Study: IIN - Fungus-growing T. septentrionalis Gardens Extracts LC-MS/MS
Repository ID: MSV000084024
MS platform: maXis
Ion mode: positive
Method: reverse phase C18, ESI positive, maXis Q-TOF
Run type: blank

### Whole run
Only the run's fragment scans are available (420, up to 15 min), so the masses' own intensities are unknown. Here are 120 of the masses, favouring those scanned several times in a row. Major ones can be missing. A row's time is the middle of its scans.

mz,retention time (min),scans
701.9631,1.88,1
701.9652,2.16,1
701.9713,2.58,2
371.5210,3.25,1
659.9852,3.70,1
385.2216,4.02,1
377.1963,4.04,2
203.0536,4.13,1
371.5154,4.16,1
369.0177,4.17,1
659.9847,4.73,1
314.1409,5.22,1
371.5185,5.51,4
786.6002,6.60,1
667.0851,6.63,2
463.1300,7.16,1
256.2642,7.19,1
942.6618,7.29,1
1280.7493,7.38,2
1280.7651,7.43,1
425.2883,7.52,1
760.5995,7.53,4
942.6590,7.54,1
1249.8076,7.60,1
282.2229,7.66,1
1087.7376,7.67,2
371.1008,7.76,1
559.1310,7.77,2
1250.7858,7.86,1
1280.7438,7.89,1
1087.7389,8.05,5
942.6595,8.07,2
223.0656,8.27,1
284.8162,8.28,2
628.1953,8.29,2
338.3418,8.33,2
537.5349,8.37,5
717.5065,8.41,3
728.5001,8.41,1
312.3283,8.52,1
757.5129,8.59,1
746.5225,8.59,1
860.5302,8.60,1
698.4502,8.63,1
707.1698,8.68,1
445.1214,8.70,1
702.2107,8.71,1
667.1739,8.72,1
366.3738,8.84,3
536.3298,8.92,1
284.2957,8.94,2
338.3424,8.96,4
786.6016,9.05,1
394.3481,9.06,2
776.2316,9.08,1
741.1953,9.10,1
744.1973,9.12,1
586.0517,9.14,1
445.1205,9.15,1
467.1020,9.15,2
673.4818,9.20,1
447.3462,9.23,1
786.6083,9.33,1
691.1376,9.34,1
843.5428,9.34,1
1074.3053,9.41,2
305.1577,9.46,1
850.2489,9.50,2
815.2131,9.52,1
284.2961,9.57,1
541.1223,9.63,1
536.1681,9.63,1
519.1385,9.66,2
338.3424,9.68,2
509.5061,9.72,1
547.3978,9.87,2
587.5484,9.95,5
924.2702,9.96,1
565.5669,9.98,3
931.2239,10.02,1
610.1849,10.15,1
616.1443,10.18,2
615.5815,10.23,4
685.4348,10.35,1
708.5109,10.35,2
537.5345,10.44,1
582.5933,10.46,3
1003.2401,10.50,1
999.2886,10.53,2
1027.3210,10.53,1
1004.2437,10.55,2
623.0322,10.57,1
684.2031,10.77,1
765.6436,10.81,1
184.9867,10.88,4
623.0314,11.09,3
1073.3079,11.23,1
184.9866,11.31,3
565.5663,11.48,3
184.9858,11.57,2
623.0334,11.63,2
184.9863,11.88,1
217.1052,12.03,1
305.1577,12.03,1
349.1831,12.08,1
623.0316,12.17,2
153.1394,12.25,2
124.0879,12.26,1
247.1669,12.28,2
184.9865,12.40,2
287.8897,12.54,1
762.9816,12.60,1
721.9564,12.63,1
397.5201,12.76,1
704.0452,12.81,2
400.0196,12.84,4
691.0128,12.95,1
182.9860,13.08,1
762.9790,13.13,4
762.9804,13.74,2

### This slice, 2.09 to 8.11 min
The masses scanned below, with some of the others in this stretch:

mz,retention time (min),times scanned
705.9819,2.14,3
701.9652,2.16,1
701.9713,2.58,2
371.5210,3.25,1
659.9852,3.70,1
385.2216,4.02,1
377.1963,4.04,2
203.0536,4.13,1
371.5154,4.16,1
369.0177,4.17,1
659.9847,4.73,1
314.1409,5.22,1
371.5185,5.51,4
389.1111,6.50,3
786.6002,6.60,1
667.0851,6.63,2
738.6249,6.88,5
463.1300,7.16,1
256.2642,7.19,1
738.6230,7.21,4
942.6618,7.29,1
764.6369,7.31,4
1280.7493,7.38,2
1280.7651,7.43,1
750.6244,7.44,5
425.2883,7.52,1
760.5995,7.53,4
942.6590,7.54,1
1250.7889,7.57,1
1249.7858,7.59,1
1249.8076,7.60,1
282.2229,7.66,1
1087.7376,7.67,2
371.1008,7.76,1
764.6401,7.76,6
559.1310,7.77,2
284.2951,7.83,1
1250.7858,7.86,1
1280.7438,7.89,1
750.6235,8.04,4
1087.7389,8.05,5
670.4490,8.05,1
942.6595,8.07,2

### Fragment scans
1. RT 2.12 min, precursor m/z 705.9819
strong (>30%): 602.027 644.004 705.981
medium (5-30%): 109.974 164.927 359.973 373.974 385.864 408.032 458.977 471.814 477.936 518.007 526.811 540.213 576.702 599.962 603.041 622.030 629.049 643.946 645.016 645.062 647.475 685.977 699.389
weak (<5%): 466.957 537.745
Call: Ion C19H22FKNO20S2+; neutral C19H22FNO20S2, RDBE 9; structure open.
Annotated peaks: 705.981 = precursor | 685.977 = C19H21KNO20S2+ loss of HF | 643.946 = C17H16FKNO18S2+ loss of C2H6O2 | 471.814 = C4FKNO18S2+ | 109.974 = CH4NOS2+

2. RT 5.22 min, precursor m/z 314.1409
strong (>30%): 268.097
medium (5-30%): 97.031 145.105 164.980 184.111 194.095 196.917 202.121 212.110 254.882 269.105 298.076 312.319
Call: Tentatively Coumarin 314, CCOC(=O)c1cc2cc3c4c(c2oc1=O)CCCN4CCC3 or a related isomer (C18H19NO4, [M+H]+). Confidence 0.61.
Structure candidates for C18H19NO4 [M+H]+, most likely first: Coumarin 314, CCOC(=O)c1cc2cc3c4c(c2oc1=O)CCCN4CCC3: 0.44 | other: 0.56
Annotated peaks: 268.097 = C16H14NO3+ loss of C2H6O | 194.095 = C14H12N+ | 184.111 = C13H14N+

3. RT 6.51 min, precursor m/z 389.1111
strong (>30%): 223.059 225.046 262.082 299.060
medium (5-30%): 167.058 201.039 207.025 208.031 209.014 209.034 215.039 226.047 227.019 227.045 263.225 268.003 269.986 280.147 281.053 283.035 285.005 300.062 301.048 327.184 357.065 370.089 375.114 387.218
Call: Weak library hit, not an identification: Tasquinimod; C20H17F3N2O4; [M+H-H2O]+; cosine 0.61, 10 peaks.

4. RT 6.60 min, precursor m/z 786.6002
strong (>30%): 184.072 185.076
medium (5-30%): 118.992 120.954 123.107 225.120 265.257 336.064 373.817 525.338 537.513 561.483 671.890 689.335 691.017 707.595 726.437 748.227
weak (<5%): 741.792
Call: phosphatidylcholine; PC 36:2; C44H84NO8P; [M+H]+.
Annotated peaks: 184.072 = C5H15NO4P+

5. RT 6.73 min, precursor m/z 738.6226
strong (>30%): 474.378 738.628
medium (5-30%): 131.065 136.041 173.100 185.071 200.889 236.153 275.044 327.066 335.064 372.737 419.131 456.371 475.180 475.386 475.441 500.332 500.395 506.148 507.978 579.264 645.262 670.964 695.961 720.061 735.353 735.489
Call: Ion formula probably C44H84NO7+. Confidence 0.78.
Annotated peaks: 738.628 = precursor | 500.395 = C28H54NO6+ | 474.378 = C26H52NO6+ | 456.371 = C26H50NO5+

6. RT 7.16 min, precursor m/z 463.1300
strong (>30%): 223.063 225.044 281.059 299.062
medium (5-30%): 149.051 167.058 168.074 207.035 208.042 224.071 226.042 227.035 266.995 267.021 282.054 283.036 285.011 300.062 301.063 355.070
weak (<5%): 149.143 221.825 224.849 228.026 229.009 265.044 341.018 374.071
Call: Reads as siloxane background ion. Confidence 0.92.

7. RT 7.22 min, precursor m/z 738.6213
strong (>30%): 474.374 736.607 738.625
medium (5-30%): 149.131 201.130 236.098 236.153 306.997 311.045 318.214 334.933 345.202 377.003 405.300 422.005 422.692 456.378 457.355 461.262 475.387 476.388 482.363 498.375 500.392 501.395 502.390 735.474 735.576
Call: Ion formula probably C44H84NO7+.

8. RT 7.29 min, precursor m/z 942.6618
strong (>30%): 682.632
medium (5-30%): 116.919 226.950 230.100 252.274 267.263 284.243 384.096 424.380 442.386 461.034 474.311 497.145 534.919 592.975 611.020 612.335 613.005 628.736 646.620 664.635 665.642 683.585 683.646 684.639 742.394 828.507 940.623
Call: A weak lead: PI-Cer 42:0;O5, C48H96NO14P, [M+H]+. Confidence 0.57.
Annotated peaks: 683.646 = C43H88O3P+ | 682.632 = C42H84NO5+ | 665.642 = C43H85O4+ | 664.635 = C46H82NO+ | 612.335 = C24H55NO14P+ | 442.386 = C26H52NO4+ | 424.380 = C26H50NO3+

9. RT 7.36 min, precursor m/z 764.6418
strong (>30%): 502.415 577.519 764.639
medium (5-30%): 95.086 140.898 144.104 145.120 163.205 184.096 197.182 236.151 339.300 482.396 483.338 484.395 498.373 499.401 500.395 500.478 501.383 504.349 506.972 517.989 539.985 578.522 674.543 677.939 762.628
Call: Low-mass fragments fit 95.086 C7H11+.

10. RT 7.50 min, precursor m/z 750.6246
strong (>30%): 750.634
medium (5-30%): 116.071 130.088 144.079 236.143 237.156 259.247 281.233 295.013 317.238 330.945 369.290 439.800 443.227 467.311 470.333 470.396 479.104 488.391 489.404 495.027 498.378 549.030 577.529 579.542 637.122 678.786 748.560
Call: Low-mass fragments fit 130.088 C6H12NO2+, 116.071 C5H10NO2+.

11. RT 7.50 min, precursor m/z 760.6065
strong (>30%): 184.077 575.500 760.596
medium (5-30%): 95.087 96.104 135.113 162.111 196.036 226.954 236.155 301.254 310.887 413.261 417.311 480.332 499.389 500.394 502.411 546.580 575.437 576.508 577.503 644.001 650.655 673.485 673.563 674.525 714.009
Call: Low-mass fragments fit 95.087 C7H11+.

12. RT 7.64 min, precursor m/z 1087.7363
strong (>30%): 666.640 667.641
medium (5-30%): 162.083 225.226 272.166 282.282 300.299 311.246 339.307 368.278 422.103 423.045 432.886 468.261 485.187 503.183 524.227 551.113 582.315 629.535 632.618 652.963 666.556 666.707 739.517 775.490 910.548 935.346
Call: Ion formula probably C54H108N2O17P+. Confidence 0.57.
Structure candidates for C54H107N2O17P [M+H]+, most likely first: ZGL1, CCCCCCCCCCCCCCCCCCCCCCC(O)C(=O)NC(COP(=O)(O)OC1C(O)C(O)C(O)C(O)C1OC1OC(CO)C(O)C(O)C1N)C(O)C(O)CCCCCCCCCCCCCC: 0.19 | other: 0.81
Annotated peaks: 666.640 = C42H84NO4+ | 468.261 = C24H38NO8+ | 368.278 = C21H38NO4+ | 339.307 = C25H39+ | 272.166 = C17H22NO2+

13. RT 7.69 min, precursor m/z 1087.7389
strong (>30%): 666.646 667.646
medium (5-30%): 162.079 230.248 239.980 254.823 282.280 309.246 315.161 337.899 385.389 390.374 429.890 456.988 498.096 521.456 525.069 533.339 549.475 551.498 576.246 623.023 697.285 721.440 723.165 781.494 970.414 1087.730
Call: Ion formula probably C54H108N2O17P+. Confidence 0.57.
Structure candidates for C54H107N2O17P [M+H]+, most likely first: ZGL1, CCCCCCCCCCCCCCCCCCCCCCC(O)C(=O)NC(COP(=O)(O)OC1C(O)C(O)C(O)C(O)C1OC1OC(CO)C(O)C(O)C1N)C(O)C(O)CCCCCCCCCCCCCC: 0.18 | other: 0.82
Annotated peaks: 1087.730 = precursor | 721.440 = C36H65O14+ | 390.374 = C26H48NO+ | 282.280 = C18H36NO+ | 230.248 = C14H32NO+

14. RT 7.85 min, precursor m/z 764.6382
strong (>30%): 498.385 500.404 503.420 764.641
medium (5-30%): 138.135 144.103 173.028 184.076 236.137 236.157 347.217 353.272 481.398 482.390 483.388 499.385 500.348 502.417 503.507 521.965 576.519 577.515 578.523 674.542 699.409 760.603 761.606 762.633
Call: Ion formula probably C46H86NO7+.

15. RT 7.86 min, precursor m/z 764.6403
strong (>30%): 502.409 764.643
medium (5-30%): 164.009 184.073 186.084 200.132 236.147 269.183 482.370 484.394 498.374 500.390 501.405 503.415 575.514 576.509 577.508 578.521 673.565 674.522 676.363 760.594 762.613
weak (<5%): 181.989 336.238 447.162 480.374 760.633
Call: [M+H]+ of DGTS 36:2, C46H85NO7 (rule-based lipid annotation).
Annotated peaks: 764.643 = precursor | 502.409 = C28H56NO6+ | 500.390 = C28H54NO6+ | 336.238 = C16H34NO6+ | 236.147 = C10H22NO5+

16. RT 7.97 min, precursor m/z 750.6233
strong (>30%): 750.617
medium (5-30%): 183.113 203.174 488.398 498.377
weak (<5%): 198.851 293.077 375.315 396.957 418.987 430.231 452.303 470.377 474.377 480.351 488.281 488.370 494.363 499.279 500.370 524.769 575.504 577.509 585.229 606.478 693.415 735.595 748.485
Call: Ion formula probably C45H84NO7+.

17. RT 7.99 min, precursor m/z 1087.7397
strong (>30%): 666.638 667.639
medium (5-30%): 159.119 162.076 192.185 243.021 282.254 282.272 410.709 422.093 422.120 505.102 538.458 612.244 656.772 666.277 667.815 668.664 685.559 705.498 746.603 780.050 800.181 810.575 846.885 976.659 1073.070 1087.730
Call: Ion formula probably C54H108N2O17P+. Confidence 0.57.
Structure candidates, most likely first: ZGL1, CCCCCCCCCCCCCCCCCCCCCCC(O)C(=O)NC(COP(=O)(O)OC1C(O)C(O)C(O)C(O)C1OC1OC(CO)C(O)C(O)C1N)C(O)C(O)CCCCCCCCCCCCCC as [M+H]+: 0.18 | MIPC t18:0/24:1, CCCCCCCCC=CCCCCCCCCCCCCCC(=O)NC(COP(=O)(O)OC1C(O)C(O)C(O)C(O)C1OC1OC(CO)C(O)C(O)C1O)C(O)C(O)CCCCCCCCCCCCCC as [M+NH4]+: 0.04 | other: 0.78
Annotated peaks: 1087.730 = precursor | 746.603 = C42H85NO7P+ | 705.498 = C33H74N2O11P+ | 668.664 = C46H86NO+ | 666.638 = C42H84NO4+ | 666.277 = C25H49NO17P+ | 162.076 = C6H12NO4+

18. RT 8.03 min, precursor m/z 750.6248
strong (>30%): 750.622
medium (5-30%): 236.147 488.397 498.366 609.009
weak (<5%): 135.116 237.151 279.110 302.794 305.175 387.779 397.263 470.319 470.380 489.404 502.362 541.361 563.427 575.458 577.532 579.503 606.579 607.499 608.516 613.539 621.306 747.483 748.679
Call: Ion formula probably C45H84NO7+.

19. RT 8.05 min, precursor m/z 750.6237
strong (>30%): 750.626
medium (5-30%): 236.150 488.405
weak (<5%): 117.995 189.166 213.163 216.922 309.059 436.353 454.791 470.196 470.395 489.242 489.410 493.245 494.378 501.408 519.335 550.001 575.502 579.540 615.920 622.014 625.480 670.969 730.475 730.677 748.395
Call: Ion formula probably C45H84NO7+.

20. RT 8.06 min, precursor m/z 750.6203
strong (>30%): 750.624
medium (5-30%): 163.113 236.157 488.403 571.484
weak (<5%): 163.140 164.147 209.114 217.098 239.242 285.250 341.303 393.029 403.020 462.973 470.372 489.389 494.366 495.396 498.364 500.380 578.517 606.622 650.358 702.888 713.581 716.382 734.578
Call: Ion formula probably C45H84NO7+. A better scan would help confirm this.

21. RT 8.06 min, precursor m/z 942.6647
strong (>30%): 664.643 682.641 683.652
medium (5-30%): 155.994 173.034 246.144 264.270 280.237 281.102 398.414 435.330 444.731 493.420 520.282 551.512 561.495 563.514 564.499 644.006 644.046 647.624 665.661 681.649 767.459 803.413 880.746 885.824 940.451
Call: Likely the lipid PI-Cer 42:0;O5 (C48H96NO14P, [M+H]+). Confidence 0.73.
Annotated peaks: 683.652 = C43H87O5+ | 665.661 = C47H85O+ | 664.643 = C46H82NO+ | 564.499 = C35H66NO4+ | 563.514 = C33H72O4P+ | 435.330 = C23H47O7+ | 281.102 = C14H17O6+ | 264.270 = C18H34N+

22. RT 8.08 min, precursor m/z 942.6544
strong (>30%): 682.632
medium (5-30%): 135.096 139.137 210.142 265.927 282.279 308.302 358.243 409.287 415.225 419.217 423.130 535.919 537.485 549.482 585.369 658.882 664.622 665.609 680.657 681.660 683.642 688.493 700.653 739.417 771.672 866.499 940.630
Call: A weak lead: PI-Cer 42:0;O5, C48H96NO14P, [M+H]+. A better scan would help confirm this. Confidence 0.68.
Annotated peaks: 771.672 = C46H91O8+ | 688.493 = C37H70NO10+ | 682.632 = C42H84NO5+ | 680.657 = C43H86NO4+ | 664.622 = C42H82NO4+ | 537.485 = C34H65O4+ | 419.217 = C20H36O7P+ | 282.279 = C18H36NO+

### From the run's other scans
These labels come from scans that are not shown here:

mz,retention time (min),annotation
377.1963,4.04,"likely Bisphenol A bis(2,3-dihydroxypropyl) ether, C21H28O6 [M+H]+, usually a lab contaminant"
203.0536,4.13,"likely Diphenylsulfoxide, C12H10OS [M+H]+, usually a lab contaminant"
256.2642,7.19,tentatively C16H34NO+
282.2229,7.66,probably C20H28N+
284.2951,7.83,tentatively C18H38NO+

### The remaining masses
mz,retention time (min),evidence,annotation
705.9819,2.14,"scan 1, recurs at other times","C19H22FKNO20S2+ (perhaps background, or a peak's tail)"
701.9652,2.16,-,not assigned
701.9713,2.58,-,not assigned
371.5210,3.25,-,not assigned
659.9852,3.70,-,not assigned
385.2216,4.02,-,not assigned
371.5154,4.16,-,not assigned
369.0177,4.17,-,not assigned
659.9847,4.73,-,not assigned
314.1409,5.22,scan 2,"tentatively Coumarin 314 or an isomer, C18H19NO4 [M+H]+, usually a lab contaminant"
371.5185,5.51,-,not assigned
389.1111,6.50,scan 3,not assigned
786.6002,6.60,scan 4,"PC 36:2, C44H84NO8P [M+H]+"
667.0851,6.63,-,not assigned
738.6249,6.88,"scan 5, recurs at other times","tentatively C44H84NO7+ (perhaps background, or a peak's tail)"
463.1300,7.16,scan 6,probably a siloxane background ion
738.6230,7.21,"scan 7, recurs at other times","tentatively C44H84NO7+ (perhaps background, or a peak's tail)"
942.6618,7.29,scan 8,"tentatively PI-Cer 42:0;O5, C48H96NO14P [M+H]+"
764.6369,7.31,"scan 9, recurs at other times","not assigned (perhaps background, or a peak's tail)"
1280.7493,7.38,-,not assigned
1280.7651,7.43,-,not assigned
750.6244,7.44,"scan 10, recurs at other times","not assigned (perhaps background, or a peak's tail)"
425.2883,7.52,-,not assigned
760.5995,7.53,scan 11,not assigned
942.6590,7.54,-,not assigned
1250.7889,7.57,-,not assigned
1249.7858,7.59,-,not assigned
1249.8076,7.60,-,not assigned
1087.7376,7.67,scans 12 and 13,tentatively C54H108N2O17P+
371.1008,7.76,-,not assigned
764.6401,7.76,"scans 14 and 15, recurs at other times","DGTS 36:2, C46H85NO7 [M+H]+ (perhaps background, or a peak's tail)"
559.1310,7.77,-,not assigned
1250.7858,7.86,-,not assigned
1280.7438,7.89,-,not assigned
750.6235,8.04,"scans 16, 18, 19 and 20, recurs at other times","tentatively C45H84NO7+ (perhaps background, or a peak's tail)"
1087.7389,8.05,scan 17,tentatively C54H108N2O17P+
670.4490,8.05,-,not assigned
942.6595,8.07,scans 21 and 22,"likely PI-Cer 42:0;O5, C48H96NO14P [M+H]+"